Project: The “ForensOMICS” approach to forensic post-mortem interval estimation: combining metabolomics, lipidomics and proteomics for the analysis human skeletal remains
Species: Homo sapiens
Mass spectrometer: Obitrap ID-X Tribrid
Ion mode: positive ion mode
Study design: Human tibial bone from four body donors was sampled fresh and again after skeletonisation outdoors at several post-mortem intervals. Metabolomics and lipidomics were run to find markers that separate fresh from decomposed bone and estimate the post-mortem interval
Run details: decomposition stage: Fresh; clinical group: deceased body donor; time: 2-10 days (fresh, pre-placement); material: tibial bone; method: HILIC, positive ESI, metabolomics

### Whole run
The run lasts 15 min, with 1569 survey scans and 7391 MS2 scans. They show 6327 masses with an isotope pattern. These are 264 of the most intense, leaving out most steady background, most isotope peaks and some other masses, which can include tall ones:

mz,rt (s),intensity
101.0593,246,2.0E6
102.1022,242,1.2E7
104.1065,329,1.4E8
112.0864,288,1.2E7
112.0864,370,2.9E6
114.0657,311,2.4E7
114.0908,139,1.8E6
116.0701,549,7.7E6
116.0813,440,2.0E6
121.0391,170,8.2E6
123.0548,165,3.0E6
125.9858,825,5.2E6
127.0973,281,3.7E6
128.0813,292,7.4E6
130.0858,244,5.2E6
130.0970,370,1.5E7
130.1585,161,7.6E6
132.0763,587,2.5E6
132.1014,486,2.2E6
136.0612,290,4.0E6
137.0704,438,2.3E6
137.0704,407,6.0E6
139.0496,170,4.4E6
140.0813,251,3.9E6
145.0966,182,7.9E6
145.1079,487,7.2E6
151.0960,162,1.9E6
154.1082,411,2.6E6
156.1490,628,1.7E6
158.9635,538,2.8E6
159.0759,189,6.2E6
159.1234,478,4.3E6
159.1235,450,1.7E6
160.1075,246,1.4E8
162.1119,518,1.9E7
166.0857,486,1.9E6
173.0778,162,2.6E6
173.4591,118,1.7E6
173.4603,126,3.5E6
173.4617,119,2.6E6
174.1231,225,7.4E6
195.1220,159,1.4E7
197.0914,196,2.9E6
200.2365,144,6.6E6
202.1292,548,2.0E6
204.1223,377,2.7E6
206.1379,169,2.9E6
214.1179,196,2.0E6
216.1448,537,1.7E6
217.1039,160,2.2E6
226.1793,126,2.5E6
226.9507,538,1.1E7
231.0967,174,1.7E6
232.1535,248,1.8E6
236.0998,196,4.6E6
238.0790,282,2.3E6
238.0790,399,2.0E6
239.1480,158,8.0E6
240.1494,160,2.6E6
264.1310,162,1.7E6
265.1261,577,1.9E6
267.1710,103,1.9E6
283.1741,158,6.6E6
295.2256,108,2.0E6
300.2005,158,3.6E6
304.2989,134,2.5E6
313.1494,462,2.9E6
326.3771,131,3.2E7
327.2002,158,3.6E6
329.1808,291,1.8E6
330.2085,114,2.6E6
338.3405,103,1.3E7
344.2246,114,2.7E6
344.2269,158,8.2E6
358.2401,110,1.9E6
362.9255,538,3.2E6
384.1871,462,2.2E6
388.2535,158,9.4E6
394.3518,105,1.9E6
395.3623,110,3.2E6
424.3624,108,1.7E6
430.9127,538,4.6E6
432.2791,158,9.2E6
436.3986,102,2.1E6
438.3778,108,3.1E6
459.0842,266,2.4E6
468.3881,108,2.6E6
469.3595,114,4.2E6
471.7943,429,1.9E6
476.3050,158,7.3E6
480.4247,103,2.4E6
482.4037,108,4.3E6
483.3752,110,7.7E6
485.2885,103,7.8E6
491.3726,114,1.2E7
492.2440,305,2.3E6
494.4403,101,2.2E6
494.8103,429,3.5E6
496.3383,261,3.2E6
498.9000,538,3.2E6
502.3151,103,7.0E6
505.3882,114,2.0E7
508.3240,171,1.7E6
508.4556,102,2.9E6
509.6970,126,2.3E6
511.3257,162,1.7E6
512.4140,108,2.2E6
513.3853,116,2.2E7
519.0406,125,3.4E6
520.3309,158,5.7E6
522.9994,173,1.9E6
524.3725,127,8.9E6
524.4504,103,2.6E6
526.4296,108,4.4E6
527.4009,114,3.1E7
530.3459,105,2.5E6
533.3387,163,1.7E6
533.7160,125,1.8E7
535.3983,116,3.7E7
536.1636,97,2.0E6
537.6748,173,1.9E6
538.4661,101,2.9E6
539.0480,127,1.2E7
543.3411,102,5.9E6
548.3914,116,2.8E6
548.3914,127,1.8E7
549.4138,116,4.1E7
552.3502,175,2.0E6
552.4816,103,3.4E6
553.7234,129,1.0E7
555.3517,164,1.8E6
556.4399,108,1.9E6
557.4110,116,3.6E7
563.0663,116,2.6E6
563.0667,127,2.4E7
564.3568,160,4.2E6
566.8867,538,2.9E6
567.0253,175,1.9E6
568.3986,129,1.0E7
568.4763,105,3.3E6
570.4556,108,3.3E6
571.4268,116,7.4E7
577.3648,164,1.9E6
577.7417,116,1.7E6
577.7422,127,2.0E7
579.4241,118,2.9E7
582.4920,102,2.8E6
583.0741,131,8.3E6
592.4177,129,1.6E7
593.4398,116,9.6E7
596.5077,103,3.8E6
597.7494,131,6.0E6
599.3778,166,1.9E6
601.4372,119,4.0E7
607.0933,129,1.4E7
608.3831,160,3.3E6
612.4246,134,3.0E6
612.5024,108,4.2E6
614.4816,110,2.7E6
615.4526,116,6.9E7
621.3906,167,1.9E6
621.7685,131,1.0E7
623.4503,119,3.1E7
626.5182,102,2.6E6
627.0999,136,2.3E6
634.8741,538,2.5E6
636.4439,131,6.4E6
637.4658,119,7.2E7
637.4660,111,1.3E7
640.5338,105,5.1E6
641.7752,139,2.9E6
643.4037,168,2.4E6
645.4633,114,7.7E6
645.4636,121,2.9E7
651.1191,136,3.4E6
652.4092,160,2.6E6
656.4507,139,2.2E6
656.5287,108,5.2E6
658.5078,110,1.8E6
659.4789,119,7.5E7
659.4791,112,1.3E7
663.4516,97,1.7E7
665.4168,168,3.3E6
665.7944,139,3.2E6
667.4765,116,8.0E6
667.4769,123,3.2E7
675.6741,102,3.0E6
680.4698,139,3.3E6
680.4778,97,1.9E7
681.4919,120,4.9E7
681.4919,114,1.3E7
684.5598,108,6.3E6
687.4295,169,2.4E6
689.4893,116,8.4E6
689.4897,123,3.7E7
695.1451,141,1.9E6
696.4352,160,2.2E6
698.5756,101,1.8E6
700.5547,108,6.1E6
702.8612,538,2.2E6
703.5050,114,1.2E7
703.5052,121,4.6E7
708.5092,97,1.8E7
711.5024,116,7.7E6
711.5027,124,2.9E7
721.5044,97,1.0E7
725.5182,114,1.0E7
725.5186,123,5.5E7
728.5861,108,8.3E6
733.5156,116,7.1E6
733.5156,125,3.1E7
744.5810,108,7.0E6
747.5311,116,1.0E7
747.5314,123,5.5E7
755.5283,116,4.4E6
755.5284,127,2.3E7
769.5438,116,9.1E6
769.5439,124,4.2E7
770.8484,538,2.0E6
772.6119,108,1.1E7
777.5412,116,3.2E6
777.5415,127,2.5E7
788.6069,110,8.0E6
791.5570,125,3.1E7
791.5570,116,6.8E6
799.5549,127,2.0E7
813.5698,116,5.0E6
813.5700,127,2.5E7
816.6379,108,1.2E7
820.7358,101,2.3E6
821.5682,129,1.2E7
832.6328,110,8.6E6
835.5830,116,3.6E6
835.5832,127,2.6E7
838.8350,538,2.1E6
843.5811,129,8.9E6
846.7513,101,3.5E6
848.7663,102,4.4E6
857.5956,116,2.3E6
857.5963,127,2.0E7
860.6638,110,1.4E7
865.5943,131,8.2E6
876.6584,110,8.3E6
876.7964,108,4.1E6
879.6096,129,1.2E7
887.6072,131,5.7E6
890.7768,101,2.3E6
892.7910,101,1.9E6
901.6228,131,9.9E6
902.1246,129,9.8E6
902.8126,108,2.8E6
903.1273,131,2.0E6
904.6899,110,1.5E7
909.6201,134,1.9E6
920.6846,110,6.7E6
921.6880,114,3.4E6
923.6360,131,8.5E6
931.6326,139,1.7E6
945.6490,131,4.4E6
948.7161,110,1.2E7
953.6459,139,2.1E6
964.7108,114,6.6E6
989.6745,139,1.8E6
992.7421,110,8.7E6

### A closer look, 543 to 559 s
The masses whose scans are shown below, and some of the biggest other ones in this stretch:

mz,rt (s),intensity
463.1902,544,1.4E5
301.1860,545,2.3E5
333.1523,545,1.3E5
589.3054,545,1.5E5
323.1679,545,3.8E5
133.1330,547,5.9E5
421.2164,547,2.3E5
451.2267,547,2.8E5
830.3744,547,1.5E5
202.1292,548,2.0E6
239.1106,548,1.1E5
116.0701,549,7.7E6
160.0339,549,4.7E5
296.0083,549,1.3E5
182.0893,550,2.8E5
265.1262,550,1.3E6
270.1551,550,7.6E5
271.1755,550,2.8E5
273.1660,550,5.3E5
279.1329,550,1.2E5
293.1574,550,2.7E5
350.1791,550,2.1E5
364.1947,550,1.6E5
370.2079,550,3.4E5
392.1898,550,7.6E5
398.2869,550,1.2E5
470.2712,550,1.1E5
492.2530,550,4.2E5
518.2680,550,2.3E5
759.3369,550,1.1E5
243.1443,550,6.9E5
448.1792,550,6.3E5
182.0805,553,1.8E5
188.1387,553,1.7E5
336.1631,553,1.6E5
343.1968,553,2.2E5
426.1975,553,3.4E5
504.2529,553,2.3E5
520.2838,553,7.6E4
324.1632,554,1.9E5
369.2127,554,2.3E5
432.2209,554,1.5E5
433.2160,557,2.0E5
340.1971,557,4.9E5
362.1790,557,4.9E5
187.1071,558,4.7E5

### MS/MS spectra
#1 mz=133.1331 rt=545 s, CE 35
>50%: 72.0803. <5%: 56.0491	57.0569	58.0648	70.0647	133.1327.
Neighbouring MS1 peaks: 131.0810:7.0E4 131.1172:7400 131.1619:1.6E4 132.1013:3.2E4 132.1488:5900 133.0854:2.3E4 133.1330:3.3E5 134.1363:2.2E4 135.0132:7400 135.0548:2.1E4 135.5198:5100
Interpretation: The ion is C6H17N2O+. Class: Organonitrogen compounds.
Peak formulas, by exact mass:
  70.0647 C4H8N+
  72.0803 C4H10N+ loss of C2H7NO
  133.1327 precursor

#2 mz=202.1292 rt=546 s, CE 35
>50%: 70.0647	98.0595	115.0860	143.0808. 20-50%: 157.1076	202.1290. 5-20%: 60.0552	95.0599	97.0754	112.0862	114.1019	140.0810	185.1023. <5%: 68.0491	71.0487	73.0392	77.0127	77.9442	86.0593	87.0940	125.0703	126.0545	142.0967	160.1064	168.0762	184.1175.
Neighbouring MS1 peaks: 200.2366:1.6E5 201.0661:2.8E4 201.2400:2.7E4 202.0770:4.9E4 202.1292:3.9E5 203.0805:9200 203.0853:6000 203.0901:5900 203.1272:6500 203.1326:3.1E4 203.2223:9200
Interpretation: Ion C7H16N5O2+, likely [M+H]+ of C7H15N5O2; structure open. Class: Carboxylic acids and derivatives.
Structure candidates for C7H15N5O2 [M+H]+, most likely first:
  NC(N)=NCCCC(N)C(=O)NC=O (in silico), p=0.08
  5-(diaminomethylideneamino)-2-formamidopentanamide, NC(=O)C(CCCN=C(N)N)NC=O (in silico), p=0.07
  2-(diaminomethylideneamino)-5-formamidopentanamide, NC(=O)C(CCCNC=O)N=C(N)N, p=0.03
  something else, p=0.82
Peak formulas, by exact mass:
  70.0647 C4H8N+ loss of C3H8N4O2
  71.0487 C4H7O+ loss of C3H9N5O
  95.0599 C5H7N2+ loss of C2H9N3O2
  97.0754 C5H9N2+ loss of C2H7N3O2
  98.0595 C5H8NO+ loss of C2H8N4O
  112.0862 C5H10N3+ loss of C2H6N2O2
  114.1019 C5H12N3+ loss of C2H4N2O2
  115.0860 C5H11N2O+ loss of C2H5N3O
  140.0810 C6H10N3O+ loss of CH6N2O
  143.0808 C6H11N2O2+ loss of CH5N3
  157.1076 C6H13N4O+ loss of CH3NO
  185.1023 C7H13N4O2+ loss of NH3
  202.1290 precursor

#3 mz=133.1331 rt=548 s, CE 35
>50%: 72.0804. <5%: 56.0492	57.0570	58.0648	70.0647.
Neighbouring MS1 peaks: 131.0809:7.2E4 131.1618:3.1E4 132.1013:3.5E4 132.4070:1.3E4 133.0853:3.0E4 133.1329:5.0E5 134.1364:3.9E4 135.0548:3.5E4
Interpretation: The ion is C6H17N2O+. Class: Organonitrogen compounds.
Peak formulas, by exact mass:
  70.0647 C4H8N+
  72.0804 C4H10N+ loss of C2H7NO

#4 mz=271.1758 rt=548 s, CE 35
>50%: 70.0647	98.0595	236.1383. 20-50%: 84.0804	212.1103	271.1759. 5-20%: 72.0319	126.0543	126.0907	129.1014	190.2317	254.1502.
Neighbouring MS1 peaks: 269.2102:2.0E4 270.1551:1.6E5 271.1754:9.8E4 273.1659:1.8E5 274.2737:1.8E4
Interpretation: Ion C12H23N4O3+, likely [M+H]+ of C12H22N4O3; structure open.
Structure candidates for C12H22N4O3 [M+H]+, most likely first:
  NCCCCC(NC(=O)C1CCCN1C=O)C(N)=O (in silico), p=0.20
  something else, p=0.80
Peak formulas, by exact mass:
  70.0647 C4H8N+
  84.0804 C5H10N+ loss of C7H13N3O3
  98.0595 C5H8NO+ loss of C7H15N3O2
  126.0543 C6H8NO2+ loss of C6H15N3O
  126.0907 C7H12NO+ loss of C5H11N3O2
  129.1014 C6H13N2O+ loss of C6H10N2O2
  236.1383 C12H18N3O2+ loss of H2O + NH3
  271.1759 precursor

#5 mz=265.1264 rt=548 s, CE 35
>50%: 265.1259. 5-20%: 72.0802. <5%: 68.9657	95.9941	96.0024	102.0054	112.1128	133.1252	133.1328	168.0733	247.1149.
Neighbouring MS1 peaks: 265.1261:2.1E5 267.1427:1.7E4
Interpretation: Ion C10H18N4NaO3+, likely [M+Na]+ of C10H18N4O3; structure open. Class: Carboxylic acids and derivatives. This ion alone may not settle the call.
Peak formulas, by exact mass:
  72.0802 C4H10N+ loss of C6H8N3NaO3
  95.9941 C3N2O2+•
  102.0054 C3HN3Na+ loss of C7H17NO3
  133.1328 C6H17N2O+ loss of C4HN2NaO2
  168.0733 C5H11N3NaO2+ loss of C5H7NO
  247.1149 C10H16N4NaO2+ loss of H2O
  265.1259 precursor

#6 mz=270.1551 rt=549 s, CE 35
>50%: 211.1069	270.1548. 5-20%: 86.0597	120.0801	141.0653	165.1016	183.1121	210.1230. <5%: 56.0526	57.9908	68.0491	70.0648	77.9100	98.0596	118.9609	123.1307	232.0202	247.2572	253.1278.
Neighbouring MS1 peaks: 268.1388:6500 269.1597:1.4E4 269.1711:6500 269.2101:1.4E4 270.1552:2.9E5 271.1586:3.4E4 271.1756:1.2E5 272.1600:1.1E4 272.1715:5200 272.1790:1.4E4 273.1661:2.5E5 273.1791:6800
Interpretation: Ion C11H20N5O3+, likely [M+H]+ of C11H19N5O3; structure open. Class: Carboxylic acids and derivatives.
Structure candidates for C11H19N5O3 [M+H]+, most likely first:
  N=C(N)NCCCC1NC(=O)C2CC(O)CN2C1=O (in silico), p=0.20
  something else, p=0.80
Peak formulas, by exact mass:
  86.0597 C4H8NO+ loss of C7H12N4O2
  98.0596 C5H8NO+ loss of C6H12N4O2
  120.0801 C8H10N+ loss of C3H10N4O3
  141.0653 C6H9N2O2+ loss of C5H11N3O
  165.1016 C9H13N2O+ loss of C2H7N3O2
  183.1121 C9H15N2O2+ loss of C2H5N3O
  210.1230 C10H16N3O2+ loss of CH4N2O
  211.1069 C10H15N2O3+ loss of CH5N3
  270.1548 precursor

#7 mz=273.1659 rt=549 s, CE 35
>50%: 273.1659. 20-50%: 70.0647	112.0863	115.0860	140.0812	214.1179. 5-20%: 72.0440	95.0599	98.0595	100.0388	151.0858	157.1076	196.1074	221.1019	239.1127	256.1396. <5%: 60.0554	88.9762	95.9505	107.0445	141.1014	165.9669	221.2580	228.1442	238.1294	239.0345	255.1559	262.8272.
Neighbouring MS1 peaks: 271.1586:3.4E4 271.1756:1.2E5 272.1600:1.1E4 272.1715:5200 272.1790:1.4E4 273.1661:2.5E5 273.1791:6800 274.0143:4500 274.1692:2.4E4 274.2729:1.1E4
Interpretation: Ion C10H21N6O3+, likely [M+H]+ of C10H20N6O3; structure open. Class: Carboxylic acids and derivatives.
Peak formulas, by exact mass:
  70.0647 C4H8N+
  72.0440 C3H6NO+
  95.0599 C5H7N2+ loss of C5H14N4O3
  98.0595 C5H8NO+ loss of C5H13N5O2
  100.0388 C4H6NO2+ loss of C6H15N5O
  107.0445 C2H7N2O3+ loss of C8H14N4
  112.0863 C5H10N3+ loss of C5H11N3O3
  115.0860 C5H11N2O+ loss of C5H10N4O2
  140.0812 C6H10N3O+ loss of C4H11N3O2
  141.1014 C7H13N2O+ loss of C3H8N4O2
  151.0858 C8H11N2O+ loss of C2H10N4O2
  157.1076 C6H13N4O+ loss of C4H8N2O2
  196.1074 C9H14N3O2+ loss of CH7N3O
  214.1179 C9H16N3O3+ loss of CH5N3
  228.1442 C9H18N5O2+ loss of CH3NO
  238.1294 C10H16N5O2+ loss of H2O + NH3
  255.1559 C10H19N6O2+ loss of H2O
  256.1396 C10H18N5O3+ loss of NH3
  273.1659 precursor

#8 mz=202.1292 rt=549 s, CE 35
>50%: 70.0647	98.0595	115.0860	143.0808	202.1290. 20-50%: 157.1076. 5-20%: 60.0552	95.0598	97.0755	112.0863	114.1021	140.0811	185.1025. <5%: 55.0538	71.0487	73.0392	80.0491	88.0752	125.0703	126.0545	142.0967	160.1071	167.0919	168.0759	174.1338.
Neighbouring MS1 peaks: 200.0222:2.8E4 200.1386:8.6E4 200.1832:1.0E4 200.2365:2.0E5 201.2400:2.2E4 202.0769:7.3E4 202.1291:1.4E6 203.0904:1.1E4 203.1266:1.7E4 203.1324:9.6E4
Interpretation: Ion C7H16N5O2+, likely [M+H]+ of C7H15N5O2; structure open. Class: Carboxylic acids and derivatives.
Structure candidates for C7H15N5O2 [M+H]+, most likely first:
  NC(N)=NCCCC(N)C(=O)NC=O (in silico), p=0.08
  5-(diaminomethylideneamino)-2-formamidopentanamide, NC(=O)C(CCCN=C(N)N)NC=O (in silico), p=0.07
  2-(diaminomethylideneamino)-5-formamidopentanamide, NC(=O)C(CCCNC=O)N=C(N)N, p=0.03
  something else, p=0.82
Peak formulas, by exact mass:
  70.0647 C4H8N+ loss of C3H8N4O2
  71.0487 C4H7O+ loss of C3H9N5O
  95.0598 C5H7N2+ loss of C2H9N3O2
  97.0755 C5H9N2+ loss of C2H7N3O2
  98.0595 C5H8NO+ loss of C2H8N4O
  112.0863 C5H10N3+ loss of C2H6N2O2
  114.1021 C5H12N3+ loss of C2H4N2O2
  115.0860 C5H11N2O+ loss of C2H5N3O
  125.0703 C6H9N2O+ loss of CH7N3O
  140.0811 C6H10N3O+ loss of CH6N2O
  143.0808 C6H11N2O2+ loss of CH5N3
  157.1076 C6H13N4O+ loss of CH3NO
  185.1025 C7H13N4O2+ loss of NH3
  202.1290 precursor

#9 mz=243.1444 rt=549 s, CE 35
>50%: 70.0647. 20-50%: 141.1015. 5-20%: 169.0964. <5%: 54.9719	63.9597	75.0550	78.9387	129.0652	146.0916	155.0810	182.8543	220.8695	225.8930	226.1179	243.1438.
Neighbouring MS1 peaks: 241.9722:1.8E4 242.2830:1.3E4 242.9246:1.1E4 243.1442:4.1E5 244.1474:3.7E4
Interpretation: Elutes with scan 5, and the two masses fit one molecule, C10H18N4O3, as [M+Na]+ there and [M+H]+ here. That would make the ion C10H19N4O3+.
Structure candidates for C10H18N4O3 [M+H]+, most likely first:
  CC(NC(=O)C1CCCN1)C(=O)NCC(N)=O (in silico), p=0.23
  something else, p=0.77
Peak formulas, by exact mass:
  70.0647 C4H8N+ loss of C6H11N3O3
  141.1015 C7H13N2O+ loss of C3H6N2O2
  169.0964 C8H13N2O2+ loss of C2H6N2O
  243.1438 precursor

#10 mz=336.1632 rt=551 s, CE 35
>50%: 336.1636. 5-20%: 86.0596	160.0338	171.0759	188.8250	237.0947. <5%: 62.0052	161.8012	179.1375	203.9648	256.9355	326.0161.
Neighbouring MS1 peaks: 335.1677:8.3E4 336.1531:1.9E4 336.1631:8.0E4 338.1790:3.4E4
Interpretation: Ion C13H23N5NaO4+, likely [M+Na]+ of C13H23N5O4; structure open. This ion alone may not settle the call.
Peak formulas, by exact mass:
  86.0596 C4H8NO+
  160.0338 C4H6N3O4+ loss of C9H17N2Na
  171.0759 C7H11N2O3+ loss of C6H12N3NaO
  179.1375 C7H19N2O3+ loss of C6H4N3NaO
  237.0947 C8H14N4NaO3+ loss of C5H9NO
  336.1636 precursor

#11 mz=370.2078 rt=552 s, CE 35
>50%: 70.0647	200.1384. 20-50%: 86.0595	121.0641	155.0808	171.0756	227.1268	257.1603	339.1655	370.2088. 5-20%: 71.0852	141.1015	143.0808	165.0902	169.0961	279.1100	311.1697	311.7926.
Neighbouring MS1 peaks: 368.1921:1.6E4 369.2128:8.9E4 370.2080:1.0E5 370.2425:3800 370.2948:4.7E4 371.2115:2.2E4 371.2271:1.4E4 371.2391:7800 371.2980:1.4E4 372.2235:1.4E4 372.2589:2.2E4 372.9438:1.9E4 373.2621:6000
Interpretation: Precursor loses CH5N to 339.1655.

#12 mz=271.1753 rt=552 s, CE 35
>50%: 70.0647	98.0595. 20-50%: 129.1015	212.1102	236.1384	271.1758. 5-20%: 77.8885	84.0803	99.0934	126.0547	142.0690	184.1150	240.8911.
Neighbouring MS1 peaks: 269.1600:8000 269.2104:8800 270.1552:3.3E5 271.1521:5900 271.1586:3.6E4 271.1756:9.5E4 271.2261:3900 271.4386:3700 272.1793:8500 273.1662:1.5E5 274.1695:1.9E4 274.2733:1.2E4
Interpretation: Ion C12H23N4O3+, likely [M+H]+ of C12H22N4O3; structure open.
Structure candidates for C12H22N4O3 [M+H]+, most likely first:
  NCCCCC(NC(=O)C1CCCN1C=O)C(N)=O (in silico), p=0.20
  something else, p=0.80
Peak formulas, by exact mass:
  70.0647 C4H8N+
  84.0803 C5H10N+ loss of C7H13N3O3
  98.0595 C5H8NO+ loss of C7H15N3O2
  126.0547 C6H8NO2+ loss of C6H15N3O
  129.1015 C6H13N2O+ loss of C6H10N2O2
  236.1384 C12H18N3O2+ loss of H2O + NH3
  271.1758 precursor

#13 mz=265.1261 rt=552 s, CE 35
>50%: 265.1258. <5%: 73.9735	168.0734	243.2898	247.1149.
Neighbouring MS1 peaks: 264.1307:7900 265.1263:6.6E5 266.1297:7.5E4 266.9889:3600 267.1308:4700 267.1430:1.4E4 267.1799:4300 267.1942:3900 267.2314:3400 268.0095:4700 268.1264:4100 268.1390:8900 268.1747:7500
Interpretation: Ion C10H18N4NaO3+, likely [M+Na]+ of C10H18N4O3; structure open. Class: Carboxylic acids and derivatives. This ion alone may not settle the call.
Peak formulas, by exact mass:
  168.0734 C5H11N3NaO2+ loss of C5H7NO
  247.1149 C10H16N4NaO2+ loss of H2O
  265.1258 precursor

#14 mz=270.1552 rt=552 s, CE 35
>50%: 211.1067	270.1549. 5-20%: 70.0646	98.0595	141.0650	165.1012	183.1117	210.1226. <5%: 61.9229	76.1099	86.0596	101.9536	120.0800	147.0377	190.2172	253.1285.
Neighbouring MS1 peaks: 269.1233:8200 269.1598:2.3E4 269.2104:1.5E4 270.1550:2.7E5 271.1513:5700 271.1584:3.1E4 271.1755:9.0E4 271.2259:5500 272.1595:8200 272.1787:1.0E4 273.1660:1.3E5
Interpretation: Ion C11H20N5O3+, likely [M+H]+ of C11H19N5O3; structure open. Class: Carboxylic acids and derivatives.
Structure candidates for C11H19N5O3 [M+H]+, most likely first:
  N=C(N)NCCCC1NC(=O)C2CC(O)CN2C1=O (in silico), p=0.20
  something else, p=0.80
Peak formulas, by exact mass:
  70.0646 C4H8N+
  86.0596 C4H8NO+ loss of C7H12N4O2
  98.0595 C5H8NO+ loss of C6H12N4O2
  141.0650 C6H9N2O2+ loss of C5H11N3O
  165.1012 C9H13N2O+ loss of C2H7N3O2
  183.1117 C9H15N2O2+ loss of C2H5N3O
  210.1226 C10H16N3O2+ loss of CH4N2O
  211.1067 C10H15N2O3+ loss of CH5N3
  270.1549 precursor

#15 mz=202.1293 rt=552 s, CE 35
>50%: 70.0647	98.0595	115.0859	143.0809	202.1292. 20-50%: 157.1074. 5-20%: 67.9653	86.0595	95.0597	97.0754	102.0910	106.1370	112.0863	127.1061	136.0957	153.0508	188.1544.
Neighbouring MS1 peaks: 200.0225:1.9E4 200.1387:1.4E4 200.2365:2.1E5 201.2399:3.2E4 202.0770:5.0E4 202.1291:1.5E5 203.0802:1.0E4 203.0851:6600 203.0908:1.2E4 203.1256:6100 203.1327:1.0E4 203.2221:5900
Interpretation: Ion C7H16N5O2+, likely [M+H]+ of C7H15N5O2; structure open. Class: Carboxylic acids and derivatives.
Structure candidates for C7H15N5O2 [M+H]+, most likely first:
  NC(N)=NCCCC(N)C(=O)NC=O (in silico), p=0.08
  5-(diaminomethylideneamino)-2-formamidopentanamide, NC(=O)C(CCCN=C(N)N)NC=O (in silico), p=0.07
  2-(diaminomethylideneamino)-5-formamidopentanamide, NC(=O)C(CCCNC=O)N=C(N)N, p=0.03
  something else, p=0.82
Peak formulas, by exact mass:
  70.0647 C4H8N+ loss of C3H8N4O2
  86.0595 C4H8NO+ loss of C3H8N4O
  95.0597 C5H7N2+ loss of C2H9N3O2
  97.0754 C5H9N2+ loss of C2H7N3O2
  98.0595 C5H8NO+ loss of C2H8N4O
  102.0910 C5H12NO+ loss of C2H4N4O
  112.0863 C5H10N3+ loss of C2H6N2O2
  115.0859 C5H11N2O+ loss of C2H5N3O
  143.0809 C6H11N2O2+ loss of CH5N3
  157.1074 C6H13N4O+ loss of CH3NO
  202.1292 precursor

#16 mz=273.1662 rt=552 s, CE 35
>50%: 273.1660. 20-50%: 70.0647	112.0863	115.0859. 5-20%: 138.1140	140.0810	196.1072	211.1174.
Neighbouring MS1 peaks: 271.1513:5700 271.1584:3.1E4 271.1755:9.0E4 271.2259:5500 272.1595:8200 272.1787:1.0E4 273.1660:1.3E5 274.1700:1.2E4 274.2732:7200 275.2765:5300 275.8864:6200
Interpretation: Ion C10H21N6O3+, likely [M+H]+ of C10H20N6O3; structure open. Class: Carboxylic acids and derivatives.
Structure candidates for C10H20N6O3 [M+H]+, most likely first:
  NC(N)=NCCCC(N)C(=O)NCC(=O)NCC=O, p=0.17
  CC(=O)NC(CCCN=C(N)N)C(=O)NCC(N)=O (in silico), p=0.13
  NCC(=O)NC(CCCN=C(N)N)C(=O)NCC=O, p=0.05
  something else, p=0.65
Peak formulas, by exact mass:
  70.0647 C4H8N+
  112.0863 C5H10N3+ loss of C5H11N3O3
  115.0859 C5H11N2O+ loss of C5H10N4O2
  140.0810 C6H10N3O+ loss of C4H11N3O2
  196.1072 C9H14N3O2+ loss of CH7N3O
  211.1174 C9H15N4O2+ loss of CH6N2O
  273.1660 precursor

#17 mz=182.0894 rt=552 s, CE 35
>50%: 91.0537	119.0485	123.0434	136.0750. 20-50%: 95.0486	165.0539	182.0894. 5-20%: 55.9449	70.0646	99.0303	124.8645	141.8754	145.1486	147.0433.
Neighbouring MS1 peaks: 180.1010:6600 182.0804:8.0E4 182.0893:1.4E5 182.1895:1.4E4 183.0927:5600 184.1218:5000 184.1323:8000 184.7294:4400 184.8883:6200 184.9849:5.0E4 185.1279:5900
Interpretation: The ion is C6H13N3NaO2+. This ion alone may not settle the call. Much of the strong signal is not assigned to this ion.

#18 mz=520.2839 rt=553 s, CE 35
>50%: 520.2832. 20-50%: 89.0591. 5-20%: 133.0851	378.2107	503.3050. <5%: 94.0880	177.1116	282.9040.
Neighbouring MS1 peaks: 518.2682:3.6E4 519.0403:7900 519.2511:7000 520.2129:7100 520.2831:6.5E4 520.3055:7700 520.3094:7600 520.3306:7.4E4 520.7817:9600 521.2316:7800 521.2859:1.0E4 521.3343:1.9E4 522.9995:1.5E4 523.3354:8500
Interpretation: No confident match or formula. The spectrum may be mixed.

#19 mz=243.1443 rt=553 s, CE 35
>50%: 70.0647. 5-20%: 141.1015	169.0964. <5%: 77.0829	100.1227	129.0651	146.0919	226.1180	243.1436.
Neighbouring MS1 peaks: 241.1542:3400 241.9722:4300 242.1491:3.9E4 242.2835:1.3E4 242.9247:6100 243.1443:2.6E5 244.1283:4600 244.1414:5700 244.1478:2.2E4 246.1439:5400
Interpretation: Appears at about the same time as scan 5, and the two masses fit one molecule, C10H18N4O3, as [M+Na]+ there and [M+H]+ here. So this ion is probably C10H19N4O3+.
Peak formulas, by exact mass:
  70.0647 C4H8N+ loss of C6H11N3O3
  141.1015 C7H13N2O+ loss of C3H6N2O2
  169.0964 C8H13N2O2+ loss of C2H6N2O
  243.1436 precursor

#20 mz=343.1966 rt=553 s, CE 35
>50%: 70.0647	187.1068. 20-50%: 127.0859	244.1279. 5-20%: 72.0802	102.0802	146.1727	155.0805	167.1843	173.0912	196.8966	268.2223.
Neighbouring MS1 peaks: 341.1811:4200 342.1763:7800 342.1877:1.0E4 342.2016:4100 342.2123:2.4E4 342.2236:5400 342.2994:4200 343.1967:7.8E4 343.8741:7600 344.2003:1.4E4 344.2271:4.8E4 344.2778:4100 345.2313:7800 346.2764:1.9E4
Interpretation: Ion C15H27N4O5+, likely [M+H]+ of C15H26N4O5; structure open. Class: Polypeptides.
Structure candidates for C15H26N4O5 [M+H]+, most likely first:
  CC(NC(=O)C1CCCN1C(=O)CNC(=O)C(N)C(C)C)C(=O)O (in silico), p=0.23
  something else, p=0.77
Peak formulas, by exact mass:
  70.0647 C4H8N+
  72.0802 C4H10N+
  127.0859 C6H11N2O+
  155.0805 C7H11N2O2+ loss of C8H16N2O3
  173.0912 C7H13N2O3+ loss of C8H14N2O2
  187.1068 C8H15N2O3+ loss of C7H12N2O2
  244.1279 C10H18N3O4+ loss of C5H9NO

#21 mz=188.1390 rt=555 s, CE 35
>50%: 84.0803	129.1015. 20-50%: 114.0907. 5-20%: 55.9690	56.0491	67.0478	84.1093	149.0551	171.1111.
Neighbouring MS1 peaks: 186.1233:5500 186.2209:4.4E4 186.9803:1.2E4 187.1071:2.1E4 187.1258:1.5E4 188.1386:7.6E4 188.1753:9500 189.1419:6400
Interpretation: Ion C8H18N3O2+, likely [M+H]+ of C8H17N3O2; structure open.
Structure candidates for C8H17N3O2 [M+H]+, most likely first:
  6-amino-N-(2-amino-2-oxoethyl)hexanamide, NCCCCCC(=O)NCC(N)=O, p=0.12
  NCCCCCC(=O)NC(=O)CN (in silico), p=0.08
  something else, p=0.80
Peak formulas, by exact mass:
  56.0491 C3H6N+ loss of C5H12N2O2
  84.0803 C5H10N+ loss of C3H8N2O2
  114.0907 C6H12NO+ loss of C2H6N2O
  129.1015 C6H13N2O+ loss of C2H5NO
  171.1111 C8H15N2O2+ loss of NH3

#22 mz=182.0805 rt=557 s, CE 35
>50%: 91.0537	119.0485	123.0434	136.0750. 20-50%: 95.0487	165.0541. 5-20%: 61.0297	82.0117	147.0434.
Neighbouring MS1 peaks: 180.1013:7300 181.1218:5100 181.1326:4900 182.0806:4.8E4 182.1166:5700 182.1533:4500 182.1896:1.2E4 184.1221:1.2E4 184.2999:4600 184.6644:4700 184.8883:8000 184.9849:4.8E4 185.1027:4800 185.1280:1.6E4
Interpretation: [M+H]+, C9H11NO3, NC(Cc1ccc(O)cc1)C(=O)O, Tyrosine [level 2]. (Organic acids and derivatives > Carboxylic acids and derivatives).
Peak formulas, by exact mass:
  91.0537 C7H7+ loss of C2H5NO3
  95.0487 C6H7O+ loss of C3H5NO2
  119.0485 C8H7O+ loss of CH5NO2
  123.0434 C7H7O2+ loss of C2H5NO
  136.0750 C8H10NO+ loss of CH2O2
  147.0434 C9H7O2+ loss of H2O + NH3
  165.0541 C9H9O3+ loss of NH3

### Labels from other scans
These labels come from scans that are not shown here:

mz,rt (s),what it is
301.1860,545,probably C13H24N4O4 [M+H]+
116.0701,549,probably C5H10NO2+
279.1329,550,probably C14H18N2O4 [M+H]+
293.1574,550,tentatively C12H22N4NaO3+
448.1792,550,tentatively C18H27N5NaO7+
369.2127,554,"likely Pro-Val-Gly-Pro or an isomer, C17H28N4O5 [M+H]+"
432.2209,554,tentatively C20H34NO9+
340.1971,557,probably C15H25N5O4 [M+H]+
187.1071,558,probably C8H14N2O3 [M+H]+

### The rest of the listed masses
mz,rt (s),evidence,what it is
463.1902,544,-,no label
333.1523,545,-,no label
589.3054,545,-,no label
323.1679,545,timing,probably [M+Na]+ of the molecule that gives 301.1860 (C13H24N4O4)
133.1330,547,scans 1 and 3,C6H17N2O+
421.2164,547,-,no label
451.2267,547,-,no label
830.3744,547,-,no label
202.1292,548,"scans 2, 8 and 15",probably C7H15N5O2 [M+H]+
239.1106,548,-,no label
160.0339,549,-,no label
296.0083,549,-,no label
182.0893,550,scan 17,probably C6H13N3NaO2+ (the spectrum may be mixed)
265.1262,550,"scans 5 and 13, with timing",probably [M+Na]+ of the molecule that gives 243.1443 (C10H18N4O3)
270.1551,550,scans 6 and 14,probably C11H19N5O3 [M+H]+
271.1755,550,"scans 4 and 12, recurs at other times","probably C12H22N4O3 [M+H]+ (perhaps background, or a peak's tail)"
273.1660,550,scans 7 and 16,probably C10H20N6O3 [M+H]+
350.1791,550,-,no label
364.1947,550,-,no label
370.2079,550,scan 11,no label
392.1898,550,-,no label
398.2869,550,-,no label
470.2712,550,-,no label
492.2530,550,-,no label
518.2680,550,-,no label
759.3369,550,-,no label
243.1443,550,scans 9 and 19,probably C10H18N4O3 [M+H]+
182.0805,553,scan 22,"putatively Tyrosine, C9H11NO3 [M+H]+"
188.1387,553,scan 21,probably C8H17N3O2 [M+H]+
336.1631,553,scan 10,probably C13H23N5O4 [M+Na]+
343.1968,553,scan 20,probably C15H26N4O5 [M+H]+
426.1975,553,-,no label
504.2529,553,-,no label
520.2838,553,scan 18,no label
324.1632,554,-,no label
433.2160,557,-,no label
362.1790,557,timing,probably [M+Na]+ of the molecule that gives 340.1971 (C15H25N5O4)

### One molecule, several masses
- At 545 s, 2 masses probably come from one molecule, C13H24N4O4: 301.1860 [M+H]+ and 323.1679 [M+Na]+.
- At 550 s, 2 masses probably come from one molecule, C10H18N4O3: 243.1443 [M+H]+ and 265.1262 [M+Na]+.
- At 557 s, 2 masses probably come from one molecule, C15H25N5O4: 340.1971 [M+H]+ and 362.1790 [M+Na]+.